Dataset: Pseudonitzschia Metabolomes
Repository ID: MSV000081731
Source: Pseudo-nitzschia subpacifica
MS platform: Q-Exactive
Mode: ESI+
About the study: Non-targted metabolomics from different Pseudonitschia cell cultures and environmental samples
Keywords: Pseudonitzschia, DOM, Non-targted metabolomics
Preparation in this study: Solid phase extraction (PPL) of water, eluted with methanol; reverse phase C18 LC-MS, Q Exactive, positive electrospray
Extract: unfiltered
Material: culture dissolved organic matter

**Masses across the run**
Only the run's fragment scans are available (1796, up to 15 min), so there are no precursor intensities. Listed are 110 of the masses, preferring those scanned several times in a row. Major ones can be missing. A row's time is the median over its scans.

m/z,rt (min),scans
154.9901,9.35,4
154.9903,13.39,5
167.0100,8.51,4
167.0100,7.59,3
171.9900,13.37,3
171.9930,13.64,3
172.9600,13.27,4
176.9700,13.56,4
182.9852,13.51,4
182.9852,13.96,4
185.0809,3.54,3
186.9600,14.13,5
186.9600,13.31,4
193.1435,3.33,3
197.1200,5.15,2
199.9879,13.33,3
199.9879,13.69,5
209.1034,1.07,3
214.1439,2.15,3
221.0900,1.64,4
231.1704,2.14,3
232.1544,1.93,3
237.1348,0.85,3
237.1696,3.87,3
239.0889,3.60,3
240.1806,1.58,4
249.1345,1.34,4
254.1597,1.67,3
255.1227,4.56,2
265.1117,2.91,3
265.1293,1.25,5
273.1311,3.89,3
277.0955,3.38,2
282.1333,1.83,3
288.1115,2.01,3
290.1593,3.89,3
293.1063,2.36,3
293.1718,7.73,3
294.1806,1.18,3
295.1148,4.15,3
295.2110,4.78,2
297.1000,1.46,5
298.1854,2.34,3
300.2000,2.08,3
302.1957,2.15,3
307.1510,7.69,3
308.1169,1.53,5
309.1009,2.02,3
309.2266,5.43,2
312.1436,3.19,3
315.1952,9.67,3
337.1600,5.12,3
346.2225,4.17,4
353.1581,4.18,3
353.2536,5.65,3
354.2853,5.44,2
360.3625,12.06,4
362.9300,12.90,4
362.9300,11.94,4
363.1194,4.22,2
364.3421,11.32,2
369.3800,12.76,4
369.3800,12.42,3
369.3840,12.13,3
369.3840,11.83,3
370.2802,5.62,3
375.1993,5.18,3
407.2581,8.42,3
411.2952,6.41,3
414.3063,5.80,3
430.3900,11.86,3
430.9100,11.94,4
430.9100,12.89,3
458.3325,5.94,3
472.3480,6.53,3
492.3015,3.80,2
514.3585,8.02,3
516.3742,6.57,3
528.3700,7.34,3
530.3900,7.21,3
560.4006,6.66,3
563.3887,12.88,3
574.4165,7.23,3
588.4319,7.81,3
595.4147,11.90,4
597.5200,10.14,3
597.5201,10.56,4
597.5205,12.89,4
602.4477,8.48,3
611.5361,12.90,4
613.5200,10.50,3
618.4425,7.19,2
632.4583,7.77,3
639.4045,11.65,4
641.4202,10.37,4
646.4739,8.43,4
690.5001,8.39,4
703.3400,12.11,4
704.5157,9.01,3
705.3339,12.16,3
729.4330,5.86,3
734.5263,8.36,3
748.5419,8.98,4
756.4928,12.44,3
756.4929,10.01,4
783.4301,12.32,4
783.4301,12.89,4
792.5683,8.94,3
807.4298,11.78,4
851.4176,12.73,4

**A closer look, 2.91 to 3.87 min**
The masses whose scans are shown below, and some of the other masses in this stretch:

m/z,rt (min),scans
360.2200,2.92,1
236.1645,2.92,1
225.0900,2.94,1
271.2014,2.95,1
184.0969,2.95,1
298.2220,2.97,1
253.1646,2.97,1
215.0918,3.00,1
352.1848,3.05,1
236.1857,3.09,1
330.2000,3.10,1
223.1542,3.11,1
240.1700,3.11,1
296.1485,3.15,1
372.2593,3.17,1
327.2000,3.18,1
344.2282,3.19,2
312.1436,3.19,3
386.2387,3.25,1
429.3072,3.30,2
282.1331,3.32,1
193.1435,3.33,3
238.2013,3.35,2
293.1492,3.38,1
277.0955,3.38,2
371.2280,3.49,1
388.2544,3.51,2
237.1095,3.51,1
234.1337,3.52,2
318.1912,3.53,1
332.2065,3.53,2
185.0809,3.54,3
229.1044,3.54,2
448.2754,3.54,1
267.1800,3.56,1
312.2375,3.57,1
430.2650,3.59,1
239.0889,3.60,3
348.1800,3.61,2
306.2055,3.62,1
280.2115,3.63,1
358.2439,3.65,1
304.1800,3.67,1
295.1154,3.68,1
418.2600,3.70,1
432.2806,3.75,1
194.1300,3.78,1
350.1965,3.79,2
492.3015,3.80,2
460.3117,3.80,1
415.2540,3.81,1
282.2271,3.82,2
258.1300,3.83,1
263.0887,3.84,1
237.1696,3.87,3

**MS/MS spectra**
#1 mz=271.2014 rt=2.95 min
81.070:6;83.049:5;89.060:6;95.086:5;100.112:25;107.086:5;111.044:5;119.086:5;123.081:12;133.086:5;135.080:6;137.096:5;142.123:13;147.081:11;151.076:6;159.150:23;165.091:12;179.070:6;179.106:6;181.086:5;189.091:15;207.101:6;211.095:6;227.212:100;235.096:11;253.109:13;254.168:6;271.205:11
Losses from the precursor: CO2 to 227.212. Likely formula C14H26N2O3 ([M+H]+, ion C14H27N2O3+). A better scan would help confirm this.

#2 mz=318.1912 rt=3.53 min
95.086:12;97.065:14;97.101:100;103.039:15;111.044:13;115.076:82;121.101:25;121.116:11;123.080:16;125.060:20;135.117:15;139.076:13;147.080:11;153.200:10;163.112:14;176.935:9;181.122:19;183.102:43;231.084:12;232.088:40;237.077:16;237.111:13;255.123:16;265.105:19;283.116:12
Tentative composition C15H28NO6+.

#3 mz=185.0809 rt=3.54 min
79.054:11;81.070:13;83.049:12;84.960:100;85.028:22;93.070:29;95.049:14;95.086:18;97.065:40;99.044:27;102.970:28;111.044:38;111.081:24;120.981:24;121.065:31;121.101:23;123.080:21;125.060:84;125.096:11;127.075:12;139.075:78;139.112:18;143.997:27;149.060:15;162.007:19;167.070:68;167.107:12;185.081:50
Losses from the precursor: H2O to 167.070, CH2O2 to 139.075, C2H4O2 to 125.060, CH2O2 + H2O to 121.065. Peaks explained: 139.075 C8H11O2+, 125.060 C7H9O2+. Likely formula C9H12O4 ([M+H]+, ion C9H13O4+).

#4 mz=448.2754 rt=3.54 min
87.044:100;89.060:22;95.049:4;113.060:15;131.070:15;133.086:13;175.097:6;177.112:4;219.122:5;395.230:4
Tentative composition C18H42NO11+.

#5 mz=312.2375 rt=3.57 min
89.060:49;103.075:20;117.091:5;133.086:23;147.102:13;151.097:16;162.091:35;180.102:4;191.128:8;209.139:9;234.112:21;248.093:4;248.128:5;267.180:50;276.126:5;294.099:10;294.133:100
Losses from the precursor: C2H7N to 267.180. Likely formula C14H30O6 ([M+NH4]+, ion C14H34NO6+).

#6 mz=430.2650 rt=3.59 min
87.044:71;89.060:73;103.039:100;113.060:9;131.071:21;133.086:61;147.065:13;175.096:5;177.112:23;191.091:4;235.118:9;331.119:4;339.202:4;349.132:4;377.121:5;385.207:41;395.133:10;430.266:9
Losses from the precursor: C2H7N to 385.207. Fragment formulas: 103.039 C4H7O3+, 89.060 C4H9O2+. [M+NH4]+ of C18H36O10; best candidate, uncertain: CCOC(=O)COCCOCCOCCOCCOCCOCCOCCO.
Candidates for C18H36O10 [M+NH4]+, with the chance of each: CCOC(=O)COCCOCCOCCOCCOCCOCCOCCO (0.67); COC(=O)CCOCCOCCOCCOCCOCCOCCOCCO (0.05); other (0.28)

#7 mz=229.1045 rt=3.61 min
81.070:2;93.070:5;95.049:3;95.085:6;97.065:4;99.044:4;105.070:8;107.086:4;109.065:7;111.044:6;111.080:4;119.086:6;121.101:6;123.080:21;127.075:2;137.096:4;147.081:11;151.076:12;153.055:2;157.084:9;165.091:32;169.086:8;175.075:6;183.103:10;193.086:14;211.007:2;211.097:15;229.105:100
Assigned product ions: 151.076 C9H11O2+, 123.080 C8H11O+. Tentative composition C9H18NaO5+.

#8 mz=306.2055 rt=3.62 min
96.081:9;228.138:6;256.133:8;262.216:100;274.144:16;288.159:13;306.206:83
Losses from the precursor: CO2 to 262.216. Tentative composition C18H28NO3+.

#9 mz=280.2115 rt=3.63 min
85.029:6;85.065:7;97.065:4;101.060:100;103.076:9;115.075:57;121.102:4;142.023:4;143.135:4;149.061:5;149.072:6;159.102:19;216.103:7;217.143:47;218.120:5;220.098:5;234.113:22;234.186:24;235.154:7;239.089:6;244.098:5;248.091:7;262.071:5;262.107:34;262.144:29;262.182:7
Tentative composition C13H30NO5+. This spectrum alone may not be enough to confirm it.

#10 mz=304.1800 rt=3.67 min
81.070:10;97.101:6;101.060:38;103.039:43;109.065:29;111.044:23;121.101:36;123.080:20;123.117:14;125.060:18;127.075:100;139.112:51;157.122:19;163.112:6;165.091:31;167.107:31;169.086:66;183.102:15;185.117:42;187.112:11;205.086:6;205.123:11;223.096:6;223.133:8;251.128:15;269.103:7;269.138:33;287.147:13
Small ions: 139.112 C9H15O+, 127.075 C7H11O2+, 121.101 C9H13+, 103.039 C4H7O3+, 101.060 C5H9O2+.

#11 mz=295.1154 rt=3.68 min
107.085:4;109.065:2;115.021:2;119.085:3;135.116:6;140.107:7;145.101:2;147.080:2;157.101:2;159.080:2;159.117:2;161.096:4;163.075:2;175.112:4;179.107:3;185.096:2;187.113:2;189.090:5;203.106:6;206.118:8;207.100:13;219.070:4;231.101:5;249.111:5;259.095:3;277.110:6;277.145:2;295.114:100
Losses from the precursor: 2 H2O to 259.095. Tentative composition C13H20NaO6+. A better scan would help confirm this.

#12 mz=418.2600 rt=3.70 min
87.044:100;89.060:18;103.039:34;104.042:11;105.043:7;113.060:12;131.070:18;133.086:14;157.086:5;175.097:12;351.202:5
Small ions: 133.086 C6H13O3+, 131.070 C6H11O3+, 103.039 C4H7O3+, 89.060 C4H9O2+, 87.044 C4H7O2+. Commonly read as 89.060 (polyethylene glycol unit), though other structures fit. Candidate ion formulas, none certain: C24H36NO5+, score 0.36.

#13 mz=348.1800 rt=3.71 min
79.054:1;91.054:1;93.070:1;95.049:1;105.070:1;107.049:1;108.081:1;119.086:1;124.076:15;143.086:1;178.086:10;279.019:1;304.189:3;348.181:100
Losses from the precursor: CO2 to 304.189. Assigned product ions: 178.086 C10H12NO2+, 124.076 C7H10NO+, 93.070 C7H9+, 91.054 C7H7+. Tentative composition C19H26NO5+.

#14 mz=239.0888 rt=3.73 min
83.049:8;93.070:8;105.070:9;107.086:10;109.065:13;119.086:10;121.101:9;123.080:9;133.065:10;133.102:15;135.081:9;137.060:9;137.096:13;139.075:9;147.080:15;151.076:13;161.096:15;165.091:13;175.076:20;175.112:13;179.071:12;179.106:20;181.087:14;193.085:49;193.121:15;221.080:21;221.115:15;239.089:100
Peaks explained: 181.087 C10H13O3+, 165.091 C10H13O2+, 151.076 C9H11O2+, 147.080 C10H11O+, 137.096 C9H13O+, 109.065 C7H9O+. Likely formula C10H16O5 ([M+Na]+, ion C10H16NaO5+).

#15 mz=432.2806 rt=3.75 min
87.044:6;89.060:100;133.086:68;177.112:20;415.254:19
Losses from the precursor: NH3 to 415.254. [M+NH4]+ of C18H38O10, probably Nonaethylene glycol, OCCOCCOCCOCCOCCOCCOCCOCCOCCO.
Candidates for C18H38O10 [M+NH4]+, with the chance of each: Nonaethylene glycol, OCCOCCOCCOCCOCCOCCOCCOCCOCCO (0.88); other (0.12)

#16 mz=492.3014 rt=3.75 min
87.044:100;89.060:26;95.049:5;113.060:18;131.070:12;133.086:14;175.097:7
Fragments: 133.086 C6H13O3+, 113.060 C6H9O2+, 89.060 C4H9O2+, 87.044 C4H7O2+. Tentatively OCCOCCOCCOCCOCCOOCCOCCOCCOCCOCCO or a related isomer (C20H42O12, [M+NH4]+). Class: Organooxygen compounds.
Candidates for C20H42O12 [M+NH4]+, with the chance of each: OCCOCCOCCOCCOCCOOCCOCCOCCOCCOCCO (0.20); other (0.80)

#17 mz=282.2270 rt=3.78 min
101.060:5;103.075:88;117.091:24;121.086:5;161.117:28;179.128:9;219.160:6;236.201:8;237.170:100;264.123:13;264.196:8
Losses from the precursor: C2H7N to 237.170. Assigned ions: 237.170 C11H25O5+, 117.091 C6H13O2+, 103.075 C5H11O2+. Likely formula C13H28O5 ([M+NH4]+, ion C13H32NO5+).

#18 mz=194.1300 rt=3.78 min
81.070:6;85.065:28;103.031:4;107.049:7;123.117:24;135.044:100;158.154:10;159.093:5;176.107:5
Losses from the precursor: HCl to 158.154. Small ions: 158.154 C9H20NO+, 123.117 C9H15+, 107.049 C7H7O+, 85.065 C5H9O+, 81.070 C6H9+.

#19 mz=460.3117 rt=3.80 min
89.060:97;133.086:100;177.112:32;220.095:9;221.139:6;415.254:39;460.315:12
Losses from the precursor: C2H7N to 415.254. [M+NH4]+ of C20H42O10; best candidate, uncertain: PEG-10EO, CCOCCOCCOCCOCCOCCOCCOCCOCCOCCO.
Candidates for C20H42O10 [M+NH4]+, with the chance of each: PEG-10EO, CCOCCOCCOCCOCCOCCOCCOCCOCCOCCO (0.54); other (0.46)

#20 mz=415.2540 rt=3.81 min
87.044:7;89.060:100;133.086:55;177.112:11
Appears at about the same time as scan 15, and together they fit one molecule, C18H38O10, as [M+NH4]+ there and [M+H]+ here. [M+H]+ of C18H38O10: Nonaethylene glycol, OCCOCCOCCOCCOCCOCCOCCOCCOCCO.
Candidates for C18H38O10 [M+H]+, with the chance of each: Nonaethylene glycol, OCCOCCOCCOCCOCCOCCOCCOCCOCCO (0.92); other (0.08)

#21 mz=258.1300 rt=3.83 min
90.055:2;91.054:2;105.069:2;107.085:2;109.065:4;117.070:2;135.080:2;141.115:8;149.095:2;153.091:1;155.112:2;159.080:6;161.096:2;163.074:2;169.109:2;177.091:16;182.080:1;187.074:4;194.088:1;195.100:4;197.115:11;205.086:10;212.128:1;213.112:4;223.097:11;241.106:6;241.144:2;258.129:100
Small ions: 117.070 C9H9+, 107.085 C8H11+, 105.069 C8H9+, 91.054 C7H7+, 90.055 C3H8NO2+.

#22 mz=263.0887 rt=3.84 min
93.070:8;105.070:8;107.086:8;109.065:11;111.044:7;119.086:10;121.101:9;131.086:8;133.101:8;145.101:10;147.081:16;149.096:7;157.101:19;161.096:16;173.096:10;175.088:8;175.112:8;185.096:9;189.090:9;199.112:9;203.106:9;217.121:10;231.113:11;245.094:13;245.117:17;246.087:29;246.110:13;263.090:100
Tentative composition C12H16NaO5+.

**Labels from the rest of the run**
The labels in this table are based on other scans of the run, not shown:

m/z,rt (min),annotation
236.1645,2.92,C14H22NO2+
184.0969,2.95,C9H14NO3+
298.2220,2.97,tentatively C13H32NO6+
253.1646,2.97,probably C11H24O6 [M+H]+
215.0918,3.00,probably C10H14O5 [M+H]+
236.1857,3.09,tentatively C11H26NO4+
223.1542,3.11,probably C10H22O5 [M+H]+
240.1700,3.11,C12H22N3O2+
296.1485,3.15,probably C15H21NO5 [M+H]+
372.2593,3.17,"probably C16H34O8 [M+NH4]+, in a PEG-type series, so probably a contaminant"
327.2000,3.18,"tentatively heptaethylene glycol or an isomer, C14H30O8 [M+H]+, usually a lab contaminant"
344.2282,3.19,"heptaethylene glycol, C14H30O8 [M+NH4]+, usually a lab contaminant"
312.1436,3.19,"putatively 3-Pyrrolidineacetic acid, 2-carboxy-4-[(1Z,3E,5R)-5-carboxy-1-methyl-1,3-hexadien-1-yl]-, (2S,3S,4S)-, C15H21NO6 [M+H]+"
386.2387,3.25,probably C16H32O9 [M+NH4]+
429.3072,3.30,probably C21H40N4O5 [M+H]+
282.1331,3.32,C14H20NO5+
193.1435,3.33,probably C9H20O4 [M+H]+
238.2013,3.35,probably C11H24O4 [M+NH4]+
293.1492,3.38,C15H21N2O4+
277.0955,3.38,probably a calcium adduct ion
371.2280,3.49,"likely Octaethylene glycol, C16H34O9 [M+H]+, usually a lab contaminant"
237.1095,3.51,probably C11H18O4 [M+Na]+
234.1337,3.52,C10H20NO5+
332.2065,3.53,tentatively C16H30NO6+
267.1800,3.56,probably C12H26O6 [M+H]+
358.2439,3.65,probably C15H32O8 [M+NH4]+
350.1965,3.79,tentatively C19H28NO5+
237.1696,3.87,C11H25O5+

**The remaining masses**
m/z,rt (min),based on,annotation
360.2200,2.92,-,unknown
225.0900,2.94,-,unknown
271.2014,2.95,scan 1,probably C14H26N2O3 [M+H]+
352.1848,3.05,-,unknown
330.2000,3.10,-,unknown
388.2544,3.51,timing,"probably [M+NH4]+ of the molecule that gives 371.2280 (likely Octaethylene glycol), usually a lab contaminant"
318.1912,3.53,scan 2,tentatively C15H28NO6+
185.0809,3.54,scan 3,probably C9H12O4 [M+H]+
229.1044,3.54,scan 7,tentatively C9H18NaO5+
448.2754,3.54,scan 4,"tentatively C18H42NO11+, in a PEG-type series, so probably a contaminant"
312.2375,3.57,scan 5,probably C14H30O6 [M+NH4]+
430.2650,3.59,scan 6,"tentatively CCOC(=O)COCCOCCOCCOCCOCCOCCOCCO, C18H36O10 [M+NH4]+, usually a lab contaminant"
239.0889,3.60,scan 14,probably C10H16O5 [M+Na]+
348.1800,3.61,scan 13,tentatively C19H26NO5+
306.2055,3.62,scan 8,tentatively C18H28NO3+
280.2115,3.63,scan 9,tentatively C13H30NO5+
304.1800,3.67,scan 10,unknown
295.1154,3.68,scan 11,tentatively C13H20NaO6+
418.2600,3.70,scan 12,unknown
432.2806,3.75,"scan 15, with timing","probably [M+NH4]+ of the molecule that gives 415.2540 (Nonaethylene glycol), usually a lab contaminant"
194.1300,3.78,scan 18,unknown
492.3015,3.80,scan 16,"tentatively OCCOCCOCCOCCOCCOOCCOCCOCCOCCOCCO or an isomer, C20H42O12 [M+NH4]+, usually a lab contaminant"
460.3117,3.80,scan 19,"tentatively PEG-10EO, C20H42O10 [M+NH4]+, usually a lab contaminant"
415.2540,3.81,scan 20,"Nonaethylene glycol, C18H38O10 [M+H]+, usually a lab contaminant"
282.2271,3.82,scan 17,probably C13H28O5 [M+NH4]+
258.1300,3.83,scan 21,unknown
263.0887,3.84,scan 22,tentatively C12H16NaO5+

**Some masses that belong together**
- At 3.49 min, 2 masses probably come from one molecule, likely Octaethylene glycol (C16H34O9), usually a lab contaminant: 371.2280 [M+H]+ and 388.2544 [M+NH4]+.
- At 3.81 min, 2 masses probably come from one molecule, Nonaethylene glycol (C18H38O10), usually a lab contaminant: 415.2540 [M+H]+ and 432.2806 [M+NH4]+.